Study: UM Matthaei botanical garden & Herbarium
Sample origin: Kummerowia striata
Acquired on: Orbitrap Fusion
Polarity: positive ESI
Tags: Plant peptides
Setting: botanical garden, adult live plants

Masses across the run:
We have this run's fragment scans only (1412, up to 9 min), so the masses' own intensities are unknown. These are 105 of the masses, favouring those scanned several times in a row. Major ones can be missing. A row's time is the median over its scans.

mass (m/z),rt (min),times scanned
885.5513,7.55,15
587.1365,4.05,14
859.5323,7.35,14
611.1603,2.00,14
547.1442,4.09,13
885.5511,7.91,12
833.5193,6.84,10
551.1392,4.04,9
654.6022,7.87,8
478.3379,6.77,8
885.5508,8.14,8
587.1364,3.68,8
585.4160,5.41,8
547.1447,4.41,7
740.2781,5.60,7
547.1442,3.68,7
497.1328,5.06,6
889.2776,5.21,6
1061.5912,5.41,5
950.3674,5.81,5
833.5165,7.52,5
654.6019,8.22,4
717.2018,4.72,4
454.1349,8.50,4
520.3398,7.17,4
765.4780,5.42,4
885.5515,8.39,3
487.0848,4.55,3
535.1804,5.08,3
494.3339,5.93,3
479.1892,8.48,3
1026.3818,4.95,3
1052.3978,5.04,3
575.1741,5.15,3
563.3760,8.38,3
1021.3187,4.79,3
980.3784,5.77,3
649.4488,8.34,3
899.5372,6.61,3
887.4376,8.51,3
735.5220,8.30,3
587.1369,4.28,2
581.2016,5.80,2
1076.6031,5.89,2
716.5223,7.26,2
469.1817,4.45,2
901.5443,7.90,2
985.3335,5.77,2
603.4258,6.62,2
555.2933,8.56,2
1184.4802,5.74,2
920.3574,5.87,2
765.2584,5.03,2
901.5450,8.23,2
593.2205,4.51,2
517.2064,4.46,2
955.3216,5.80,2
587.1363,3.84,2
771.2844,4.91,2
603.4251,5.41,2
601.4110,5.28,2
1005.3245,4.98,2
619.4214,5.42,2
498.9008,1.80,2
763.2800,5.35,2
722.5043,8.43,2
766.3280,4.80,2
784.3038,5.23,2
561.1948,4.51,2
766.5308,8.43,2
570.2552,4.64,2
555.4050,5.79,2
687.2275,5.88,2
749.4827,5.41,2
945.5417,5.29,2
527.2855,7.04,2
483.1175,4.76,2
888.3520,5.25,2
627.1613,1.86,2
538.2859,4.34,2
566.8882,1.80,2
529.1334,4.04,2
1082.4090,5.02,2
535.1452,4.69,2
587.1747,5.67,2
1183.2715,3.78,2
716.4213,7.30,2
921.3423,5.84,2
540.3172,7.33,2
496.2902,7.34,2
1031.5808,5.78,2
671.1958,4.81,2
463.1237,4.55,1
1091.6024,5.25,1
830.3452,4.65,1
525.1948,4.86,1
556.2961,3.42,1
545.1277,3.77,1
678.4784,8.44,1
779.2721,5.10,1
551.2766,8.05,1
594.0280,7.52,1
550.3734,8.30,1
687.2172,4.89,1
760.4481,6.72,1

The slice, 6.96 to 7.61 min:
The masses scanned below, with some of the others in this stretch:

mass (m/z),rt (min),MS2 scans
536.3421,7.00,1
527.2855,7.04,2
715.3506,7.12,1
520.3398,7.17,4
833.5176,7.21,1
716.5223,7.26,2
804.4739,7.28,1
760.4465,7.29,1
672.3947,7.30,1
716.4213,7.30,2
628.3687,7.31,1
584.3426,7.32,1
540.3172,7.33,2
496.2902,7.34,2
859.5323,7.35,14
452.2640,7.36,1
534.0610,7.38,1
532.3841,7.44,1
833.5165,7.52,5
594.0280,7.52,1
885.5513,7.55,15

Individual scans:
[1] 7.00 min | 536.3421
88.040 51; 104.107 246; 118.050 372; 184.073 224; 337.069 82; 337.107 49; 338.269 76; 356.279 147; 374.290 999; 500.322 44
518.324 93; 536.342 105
Likely formula C26H49NO10 ([M+H]+, ion C26H50NO10+). Likely class: Fatty Acyls.
Peaks: 88.040 C3H6NO2+; 104.107 C5H14NO+; 118.050 C4H8NO3+; 338.269 C20H36NO3+; 356.279 C20H38NO4+; 374.290 C20H40NO5+; 500.322 C26H46NO8+ loss of 2 H2O; 536.342 precursor

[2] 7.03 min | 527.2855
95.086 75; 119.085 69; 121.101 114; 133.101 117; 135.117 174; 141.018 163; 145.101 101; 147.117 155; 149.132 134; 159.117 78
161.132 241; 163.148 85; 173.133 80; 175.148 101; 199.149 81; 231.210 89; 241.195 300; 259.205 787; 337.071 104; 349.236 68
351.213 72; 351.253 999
The ion is C27H43O10+.
Peaks: 95.086 C7H11+; 119.085 C9H11+; 121.101 C9H13+; 133.101 C10H13+; 135.117 C10H15+; 141.018 C6H5O4+; 145.101 C11H13+; 147.117 C11H15+; 149.132 C11H17+; 159.117 C12H15+; 161.132 C12H17+; 163.148 C12H19+; 173.133 C13H17+; 175.148 C13H19+; 199.149 C15H19+; 231.210 C17H27+; 241.195 C18H25+; 259.205 C18H27O+; 349.236 C21H33O4+; 351.253 C21H35O4+

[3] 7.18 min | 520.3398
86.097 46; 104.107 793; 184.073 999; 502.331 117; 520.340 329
Level 3: LPC 18:2 | C26H50NO7P | [M+H]+.
Peaks: 86.097 C5H12N+; 104.107 C5H14NO+; 184.073 C5H15NO4P+; 502.331 C26H49NO6P+ loss of H2O; 520.340 precursor

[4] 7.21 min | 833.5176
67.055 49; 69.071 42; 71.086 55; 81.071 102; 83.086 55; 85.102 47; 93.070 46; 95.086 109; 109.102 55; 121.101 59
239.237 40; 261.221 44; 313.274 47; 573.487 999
Likely formula C43H77O13P ([M+H]+, ion C43H78O13P+).
Peaks: 67.055 C5H7+; 69.071 C5H9+; 71.086 C5H11+; 81.071 C6H9+; 83.086 C6H11+; 85.102 C6H13+; 93.070 C7H9+; 95.086 C7H11+; 109.102 C8H13+; 121.101 C9H13+; 239.237 C16H31O+; 261.221 C18H29O+; 313.274 C19H37O3+; 573.487 C37H65O4+

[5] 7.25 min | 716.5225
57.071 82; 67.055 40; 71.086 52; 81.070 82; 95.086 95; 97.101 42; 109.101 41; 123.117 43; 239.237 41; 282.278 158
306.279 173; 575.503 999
Lipid: PE 34:2 (C39H74NO8P, [M+H]+). Only the total of carbons and double bonds is known.
Peaks: 57.071 C4H9+; 67.055 C5H7+; 71.086 C5H11+; 81.070 C6H9+; 95.086 C7H11+; 97.101 C7H13+; 109.101 C8H13+; 123.117 C9H15+; 239.237 C16H31O+; 282.278 C18H36NO+; 306.279 C20H36NO+; 575.503 C37H67O4+

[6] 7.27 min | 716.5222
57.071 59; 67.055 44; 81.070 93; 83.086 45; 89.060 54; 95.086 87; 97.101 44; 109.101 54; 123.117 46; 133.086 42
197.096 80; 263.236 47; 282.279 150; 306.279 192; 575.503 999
phosphatidylethanolamine; PE 34:2; C39H74NO8P; [M+H]+.
Peaks: 57.071 C4H9+; 67.055 C5H7+; 81.070 C6H9+; 83.086 C6H11+; 95.086 C7H11+; 97.101 C7H13+; 109.101 C8H13+; 123.117 C9H15+; 197.096 C14H13O+; 263.236 C18H31O+; 282.279 C18H36NO+; 306.279 C20H36NO+; 575.503 C37H67O4+

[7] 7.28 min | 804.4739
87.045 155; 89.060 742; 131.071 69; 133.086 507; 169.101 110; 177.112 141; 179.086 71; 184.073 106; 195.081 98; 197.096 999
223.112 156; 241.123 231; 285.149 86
By mass alone: 169.101 C13H13+, 133.086 C6H13O3+, 131.071 C6H11O3+, 89.060 C4H9O2+, 87.045 C4H7O2+.

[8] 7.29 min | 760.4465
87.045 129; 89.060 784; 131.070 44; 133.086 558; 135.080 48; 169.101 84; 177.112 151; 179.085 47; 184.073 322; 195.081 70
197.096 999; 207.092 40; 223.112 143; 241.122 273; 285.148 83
By mass alone: 169.101 C13H13+, 133.086 C6H13O3+, 89.060 C4H9O2+, 87.045 C4H7O2+.

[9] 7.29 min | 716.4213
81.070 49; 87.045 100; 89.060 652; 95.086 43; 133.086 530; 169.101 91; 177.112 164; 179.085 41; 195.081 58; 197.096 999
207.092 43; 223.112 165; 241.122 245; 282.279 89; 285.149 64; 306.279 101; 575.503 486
Tentative formulas, best first: C36H62NO13+, score 0.54. If right, neutral C36H58O13, [M+NH4]+. Under C36H62NO13+: assigned ions: 306.279 C20H36NO+, 285.149 C18H21O3+, 282.279 C18H36NO+, 241.122 C16H17O2+, 223.112 C16H15O+, 197.096 C14H13O+, 195.081 C14H11O+, 179.085 C14H11+, 177.112 C8H17O4+, 169.101 C13H13+, 133.086 C6H13O3+, 95.086 C7H11+, 89.060 C4H9O2+, 87.045 C4H7O2+, 81.070 C6H9+.

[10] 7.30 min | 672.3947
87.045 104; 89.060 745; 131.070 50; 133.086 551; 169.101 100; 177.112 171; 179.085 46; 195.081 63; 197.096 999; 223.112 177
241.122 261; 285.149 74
Likely formula C34H54O12 ([M+NH4]+, ion C34H58NO12+). Likely class: Phenol ethers.
Candidates for C34H54O12 [M+NH4]+, with the chance of each: OCCOCCOCCOCCOCCOCCOCCOCCOCCOCCOCCOc1ccccc1-c1ccccc1 (in silico) (0.05); OCCOCCOCCOCCOCCOCCOCCOCCOCCOCCOCCOc1ccc(-c2ccccc2)cc1 (in silico) (0.05); none of these (0.90)
Peaks: 87.045 C4H7O2+; 89.060 C4H9O2+; 131.070 C6H11O3+; 133.086 C6H13O3+; 169.101 C13H13+; 177.112 C8H17O4+; 179.085 C14H11+; 195.081 C14H11O+; 197.096 C14H13O+; 223.112 C16H15O+; 241.122 C16H17O2+; 285.149 C18H21O3+

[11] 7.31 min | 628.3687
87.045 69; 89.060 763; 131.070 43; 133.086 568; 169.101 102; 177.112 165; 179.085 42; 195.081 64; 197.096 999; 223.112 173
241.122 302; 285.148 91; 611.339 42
Ion formula probably C32H54NO11+.
Peaks: 87.045 C4H7O2+; 89.060 C4H9O2+; 131.070 C6H11O3+; 133.086 C6H13O3+; 169.101 C13H13+; 177.112 C8H17O4+; 179.085 C14H11+; 195.081 C14H11O+; 197.096 C14H13O+; 223.112 C16H15O+; 241.122 C16H17O2+; 285.148 C18H21O3+

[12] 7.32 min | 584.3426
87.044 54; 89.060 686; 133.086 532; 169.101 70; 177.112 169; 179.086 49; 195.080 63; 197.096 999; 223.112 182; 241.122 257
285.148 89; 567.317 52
Ion formula probably C30H50NO10+.
Peaks: 87.044 C4H7O2+; 89.060 C4H9O2+; 133.086 C6H13O3+; 169.101 C13H13+; 177.112 C8H17O4+; 179.086 C14H11+; 195.080 C14H11O+; 197.096 C14H13O+; 223.112 C16H15O+; 241.122 C16H17O2+; 285.148 C18H21O3+; 567.317 C30H47O10+ loss of NH3

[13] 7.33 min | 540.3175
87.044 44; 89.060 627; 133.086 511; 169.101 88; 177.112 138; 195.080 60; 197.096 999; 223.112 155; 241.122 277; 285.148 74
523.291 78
Likely formula C28H42O9 ([M+NH4]+, ion C28H46NO9+).
Candidates for C28H42O9 [M+NH4]+, with the chance of each: OCCOCCOCCOCCOCCOCCOCCOCCOc1ccccc1-c1ccccc1 (in silico) (0.11); OCCOCCOCCOCCOCCOCCOCCOCCOc1ccc(-c2ccccc2)cc1 (in silico) (0.03); none of these (0.86)
Peaks: 87.044 C4H7O2+; 89.060 C4H9O2+; 133.086 C6H13O3+; 169.101 C13H13+; 177.112 C8H17O4+; 195.080 C14H11O+; 197.096 C14H13O+; 223.112 C16H15O+; 241.122 C16H17O2+; 285.148 C18H21O3+; 523.291 C28H43O9+ loss of NH3

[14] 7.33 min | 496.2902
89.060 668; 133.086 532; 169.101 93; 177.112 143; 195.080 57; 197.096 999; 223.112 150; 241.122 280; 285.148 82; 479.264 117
Likely formula C26H38O8 ([M+NH4]+, ion C26H42NO8+).
Candidates for C26H38O8 [M+NH4]+, with the chance of each: OCCOCCOCCOCCOCCOCCOCCOc1ccccc1-c1ccccc1 (in silico) (0.09); OCCOCCOCCOCCOCCOCCOCCOc1ccc(-c2ccccc2)cc1 (in silico) (0.05); none of these (0.86)
Peaks: 89.060 C4H9O2+; 133.086 C6H13O3+; 169.101 C13H13+; 177.112 C8H17O4+; 195.080 C14H11O+; 197.096 C14H13O+; 223.112 C16H15O+; 241.122 C16H17O2+; 479.264 C26H39O8+ loss of NH3

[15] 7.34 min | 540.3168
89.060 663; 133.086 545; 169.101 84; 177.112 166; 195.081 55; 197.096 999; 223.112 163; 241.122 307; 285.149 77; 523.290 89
The ion is C28H46NO9+.
Peaks: 89.060 C4H9O2+; 133.086 C6H13O3+; 169.101 C13H13+; 177.112 C8H17O4+; 195.081 C14H11O+; 197.096 C14H13O+; 223.112 C16H15O+; 241.122 C16H17O2+; 285.149 C18H21O3+; 523.290 C28H43O9+ loss of NH3

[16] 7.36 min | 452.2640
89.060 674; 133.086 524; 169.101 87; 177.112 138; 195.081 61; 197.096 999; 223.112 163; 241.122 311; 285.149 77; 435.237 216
Likely formula C24H34O7 ([M+NH4]+, ion C24H38NO7+). Likely class: Phenol ethers.
Candidates for C24H34O7 [M+NH4]+, with the chance of each: OCCOCCOCCOCCOCCOCCOc1ccc(-c2ccccc2)cc1 (0.15); OCCOCCOCCOCCOCCOCCOc1ccccc1-c1ccccc1 (in silico) (0.05); none of these (0.80)
Peaks: 169.101 C13H13+; 195.081 C14H11O+; 197.096 C14H13O+; 223.112 C16H15O+; 241.122 C16H17O2+; 435.237 C24H35O7+ loss of NH3

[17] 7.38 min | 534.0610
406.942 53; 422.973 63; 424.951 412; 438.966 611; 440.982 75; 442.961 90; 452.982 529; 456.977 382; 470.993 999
Reads as inorganic or metal-containing ion.

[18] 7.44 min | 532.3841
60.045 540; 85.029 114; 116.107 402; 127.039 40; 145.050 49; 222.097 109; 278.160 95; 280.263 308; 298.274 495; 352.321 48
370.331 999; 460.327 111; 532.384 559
Ion formula probably C28H54NO8+.
Peaks: 60.045 C2H6NO+; 85.029 C4H5O2+; 116.107 C6H14NO+; 127.039 C6H7O3+; 145.050 C6H9O4+; 222.097 C8H16NO6+; 278.160 C12H24NO6+; 280.263 C18H34NO+; 298.274 C18H36NO2+; 352.321 C22H42NO2+; 370.331 C22H44NO3+; 460.327 C24H46NO7+ loss of C4H8O; 532.384 precursor

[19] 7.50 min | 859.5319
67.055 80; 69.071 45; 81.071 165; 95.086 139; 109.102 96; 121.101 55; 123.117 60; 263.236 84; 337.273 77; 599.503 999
A weak lead: PI 36:4, C45H79O13P, [M+H]+.
Peaks: 67.055 C5H7+; 69.071 C5H9+; 81.071 C6H9+; 95.086 C7H11+; 109.102 C8H13+; 121.101 C9H13+; 123.117 C9H15+; 263.236 C18H31O+; 337.273 C21H37O3+; 599.503 C39H67O4+

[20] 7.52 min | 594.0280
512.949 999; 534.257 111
Reads as inorganic or metal-containing ion.

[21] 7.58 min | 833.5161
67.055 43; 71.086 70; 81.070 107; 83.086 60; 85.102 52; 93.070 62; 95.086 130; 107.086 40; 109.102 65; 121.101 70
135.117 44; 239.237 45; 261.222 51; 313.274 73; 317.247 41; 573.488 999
Likely formula C43H77O13P ([M+H]+, ion C43H78O13P+). Likely class: Glycerophospholipids.
Peaks: 67.055 C5H7+; 71.086 C5H11+; 81.070 C6H9+; 83.086 C6H11+; 85.102 C6H13+; 93.070 C7H9+; 95.086 C7H11+; 107.086 C8H11+; 109.102 C8H13+; 121.101 C9H13+; 135.117 C10H15+; 239.237 C16H31O+; 261.222 C18H29O+; 313.274 C19H37O3+; 317.247 C21H33O2+; 573.488 C37H65O4+

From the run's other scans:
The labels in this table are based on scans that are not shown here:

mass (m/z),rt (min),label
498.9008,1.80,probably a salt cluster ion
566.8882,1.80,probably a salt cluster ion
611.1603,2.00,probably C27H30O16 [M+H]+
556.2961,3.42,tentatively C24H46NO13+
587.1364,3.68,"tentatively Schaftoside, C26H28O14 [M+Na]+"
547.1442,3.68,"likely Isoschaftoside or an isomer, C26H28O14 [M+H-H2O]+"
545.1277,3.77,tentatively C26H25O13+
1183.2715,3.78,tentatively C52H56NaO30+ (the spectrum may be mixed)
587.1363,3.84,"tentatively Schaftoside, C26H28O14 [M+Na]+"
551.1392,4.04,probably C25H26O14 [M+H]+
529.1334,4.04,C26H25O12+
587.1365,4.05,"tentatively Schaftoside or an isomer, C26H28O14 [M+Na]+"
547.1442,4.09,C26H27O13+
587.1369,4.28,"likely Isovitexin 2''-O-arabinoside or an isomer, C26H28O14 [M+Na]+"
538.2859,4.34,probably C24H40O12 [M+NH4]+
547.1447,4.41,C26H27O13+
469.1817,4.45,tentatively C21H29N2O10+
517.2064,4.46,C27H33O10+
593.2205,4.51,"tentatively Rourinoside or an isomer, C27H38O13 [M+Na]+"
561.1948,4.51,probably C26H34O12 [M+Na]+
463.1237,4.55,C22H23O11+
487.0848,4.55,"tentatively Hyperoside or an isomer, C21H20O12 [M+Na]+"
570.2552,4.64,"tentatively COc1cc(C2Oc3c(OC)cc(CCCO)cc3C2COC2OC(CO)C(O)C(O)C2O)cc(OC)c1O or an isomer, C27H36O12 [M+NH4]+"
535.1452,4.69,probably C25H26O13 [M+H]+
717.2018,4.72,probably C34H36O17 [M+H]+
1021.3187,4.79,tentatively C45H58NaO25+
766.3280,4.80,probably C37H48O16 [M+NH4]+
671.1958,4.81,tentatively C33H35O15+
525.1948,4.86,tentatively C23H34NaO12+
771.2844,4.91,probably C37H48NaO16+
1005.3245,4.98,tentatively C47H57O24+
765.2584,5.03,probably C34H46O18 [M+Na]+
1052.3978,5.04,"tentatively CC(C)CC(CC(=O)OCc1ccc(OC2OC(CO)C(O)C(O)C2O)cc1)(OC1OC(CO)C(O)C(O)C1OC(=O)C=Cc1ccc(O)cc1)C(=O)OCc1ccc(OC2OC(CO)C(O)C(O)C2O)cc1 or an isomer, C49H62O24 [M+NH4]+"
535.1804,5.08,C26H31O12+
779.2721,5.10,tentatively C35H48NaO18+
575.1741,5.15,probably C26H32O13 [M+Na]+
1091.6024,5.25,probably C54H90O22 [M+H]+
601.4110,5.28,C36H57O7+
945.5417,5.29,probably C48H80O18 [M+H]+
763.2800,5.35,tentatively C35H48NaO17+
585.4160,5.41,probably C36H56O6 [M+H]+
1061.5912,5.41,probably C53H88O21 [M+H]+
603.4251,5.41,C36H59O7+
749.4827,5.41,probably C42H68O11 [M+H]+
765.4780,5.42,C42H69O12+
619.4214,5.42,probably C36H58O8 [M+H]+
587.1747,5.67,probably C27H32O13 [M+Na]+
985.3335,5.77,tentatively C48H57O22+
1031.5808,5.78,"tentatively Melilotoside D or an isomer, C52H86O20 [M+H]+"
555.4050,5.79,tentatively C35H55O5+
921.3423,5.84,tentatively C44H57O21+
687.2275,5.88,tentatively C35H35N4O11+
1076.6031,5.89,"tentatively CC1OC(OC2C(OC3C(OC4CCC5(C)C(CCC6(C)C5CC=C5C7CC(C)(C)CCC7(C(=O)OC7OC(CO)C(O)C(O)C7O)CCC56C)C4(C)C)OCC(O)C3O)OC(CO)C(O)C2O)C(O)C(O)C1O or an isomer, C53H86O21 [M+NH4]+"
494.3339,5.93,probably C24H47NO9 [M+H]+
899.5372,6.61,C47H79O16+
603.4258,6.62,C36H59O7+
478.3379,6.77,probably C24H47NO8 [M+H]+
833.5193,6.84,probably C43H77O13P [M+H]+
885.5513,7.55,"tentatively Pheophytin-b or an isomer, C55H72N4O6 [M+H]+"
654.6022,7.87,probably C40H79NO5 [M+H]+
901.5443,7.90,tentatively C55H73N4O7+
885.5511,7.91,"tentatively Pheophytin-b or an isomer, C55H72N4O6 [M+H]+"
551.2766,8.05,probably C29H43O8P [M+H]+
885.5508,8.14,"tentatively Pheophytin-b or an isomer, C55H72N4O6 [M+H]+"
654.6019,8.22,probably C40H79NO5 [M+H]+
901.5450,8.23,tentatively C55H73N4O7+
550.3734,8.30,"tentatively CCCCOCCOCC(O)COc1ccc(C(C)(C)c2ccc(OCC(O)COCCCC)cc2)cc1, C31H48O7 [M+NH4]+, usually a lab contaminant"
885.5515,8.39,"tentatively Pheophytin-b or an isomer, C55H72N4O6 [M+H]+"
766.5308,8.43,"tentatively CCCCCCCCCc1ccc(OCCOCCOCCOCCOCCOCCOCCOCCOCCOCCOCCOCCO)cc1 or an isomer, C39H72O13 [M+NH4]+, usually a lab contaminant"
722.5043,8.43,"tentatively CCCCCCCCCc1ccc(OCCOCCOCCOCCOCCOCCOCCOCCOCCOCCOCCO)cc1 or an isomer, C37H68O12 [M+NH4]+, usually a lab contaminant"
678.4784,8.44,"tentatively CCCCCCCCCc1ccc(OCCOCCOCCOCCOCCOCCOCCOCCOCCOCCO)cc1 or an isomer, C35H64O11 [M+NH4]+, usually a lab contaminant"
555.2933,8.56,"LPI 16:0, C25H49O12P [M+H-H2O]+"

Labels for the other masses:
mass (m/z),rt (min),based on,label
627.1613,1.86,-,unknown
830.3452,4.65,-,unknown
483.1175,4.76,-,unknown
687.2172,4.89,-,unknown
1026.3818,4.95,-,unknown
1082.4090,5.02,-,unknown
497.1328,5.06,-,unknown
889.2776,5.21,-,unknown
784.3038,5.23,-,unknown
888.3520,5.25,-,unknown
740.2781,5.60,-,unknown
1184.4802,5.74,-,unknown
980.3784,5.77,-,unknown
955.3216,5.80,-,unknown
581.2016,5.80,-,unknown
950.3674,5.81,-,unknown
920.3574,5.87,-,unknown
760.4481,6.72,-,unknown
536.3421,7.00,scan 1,probably C26H49NO10 [M+H]+
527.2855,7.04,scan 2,C27H43O10+
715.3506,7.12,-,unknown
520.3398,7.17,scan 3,"LPC 18:2, C26H50NO7P [M+H]+"
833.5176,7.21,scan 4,probably C43H77O13P [M+H]+
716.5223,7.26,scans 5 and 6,"PE 34:2, C39H74NO8P [M+H]+"
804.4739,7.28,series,"probably an ethoxylated polymer, in a series with steps of C2H4O"
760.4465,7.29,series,"probably an ethoxylated polymer, in a series with steps of C2H4O"
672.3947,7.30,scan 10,"probably C34H54O12 [M+NH4]+, in a PEG-type series, so probably a contaminant"
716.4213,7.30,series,"probably an ethoxylated polymer, in a series with steps of C2H4O"
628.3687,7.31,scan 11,"tentatively C32H54NO11+, in a PEG-type series, so probably a contaminant"
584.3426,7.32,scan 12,"tentatively C30H50NO10+, in a PEG-type series, so probably a contaminant"
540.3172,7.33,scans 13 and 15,"probably C28H42O9 [M+NH4]+, in a PEG-type series, so probably a contaminant"
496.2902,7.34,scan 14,"probably C26H38O8 [M+NH4]+, in a PEG-type series, so probably a contaminant"
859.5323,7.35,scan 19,"tentatively PI 36:4, C45H79O13P [M+H]+"
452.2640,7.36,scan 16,"probably C24H34O7 [M+NH4]+, in a PEG-type series, so probably a contaminant"
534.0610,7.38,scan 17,probably an inorganic or metal-containing ion
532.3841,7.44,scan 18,tentatively C28H54NO8+
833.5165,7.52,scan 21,probably C43H77O13P [M+H]+
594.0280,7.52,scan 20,probably an inorganic or metal-containing ion
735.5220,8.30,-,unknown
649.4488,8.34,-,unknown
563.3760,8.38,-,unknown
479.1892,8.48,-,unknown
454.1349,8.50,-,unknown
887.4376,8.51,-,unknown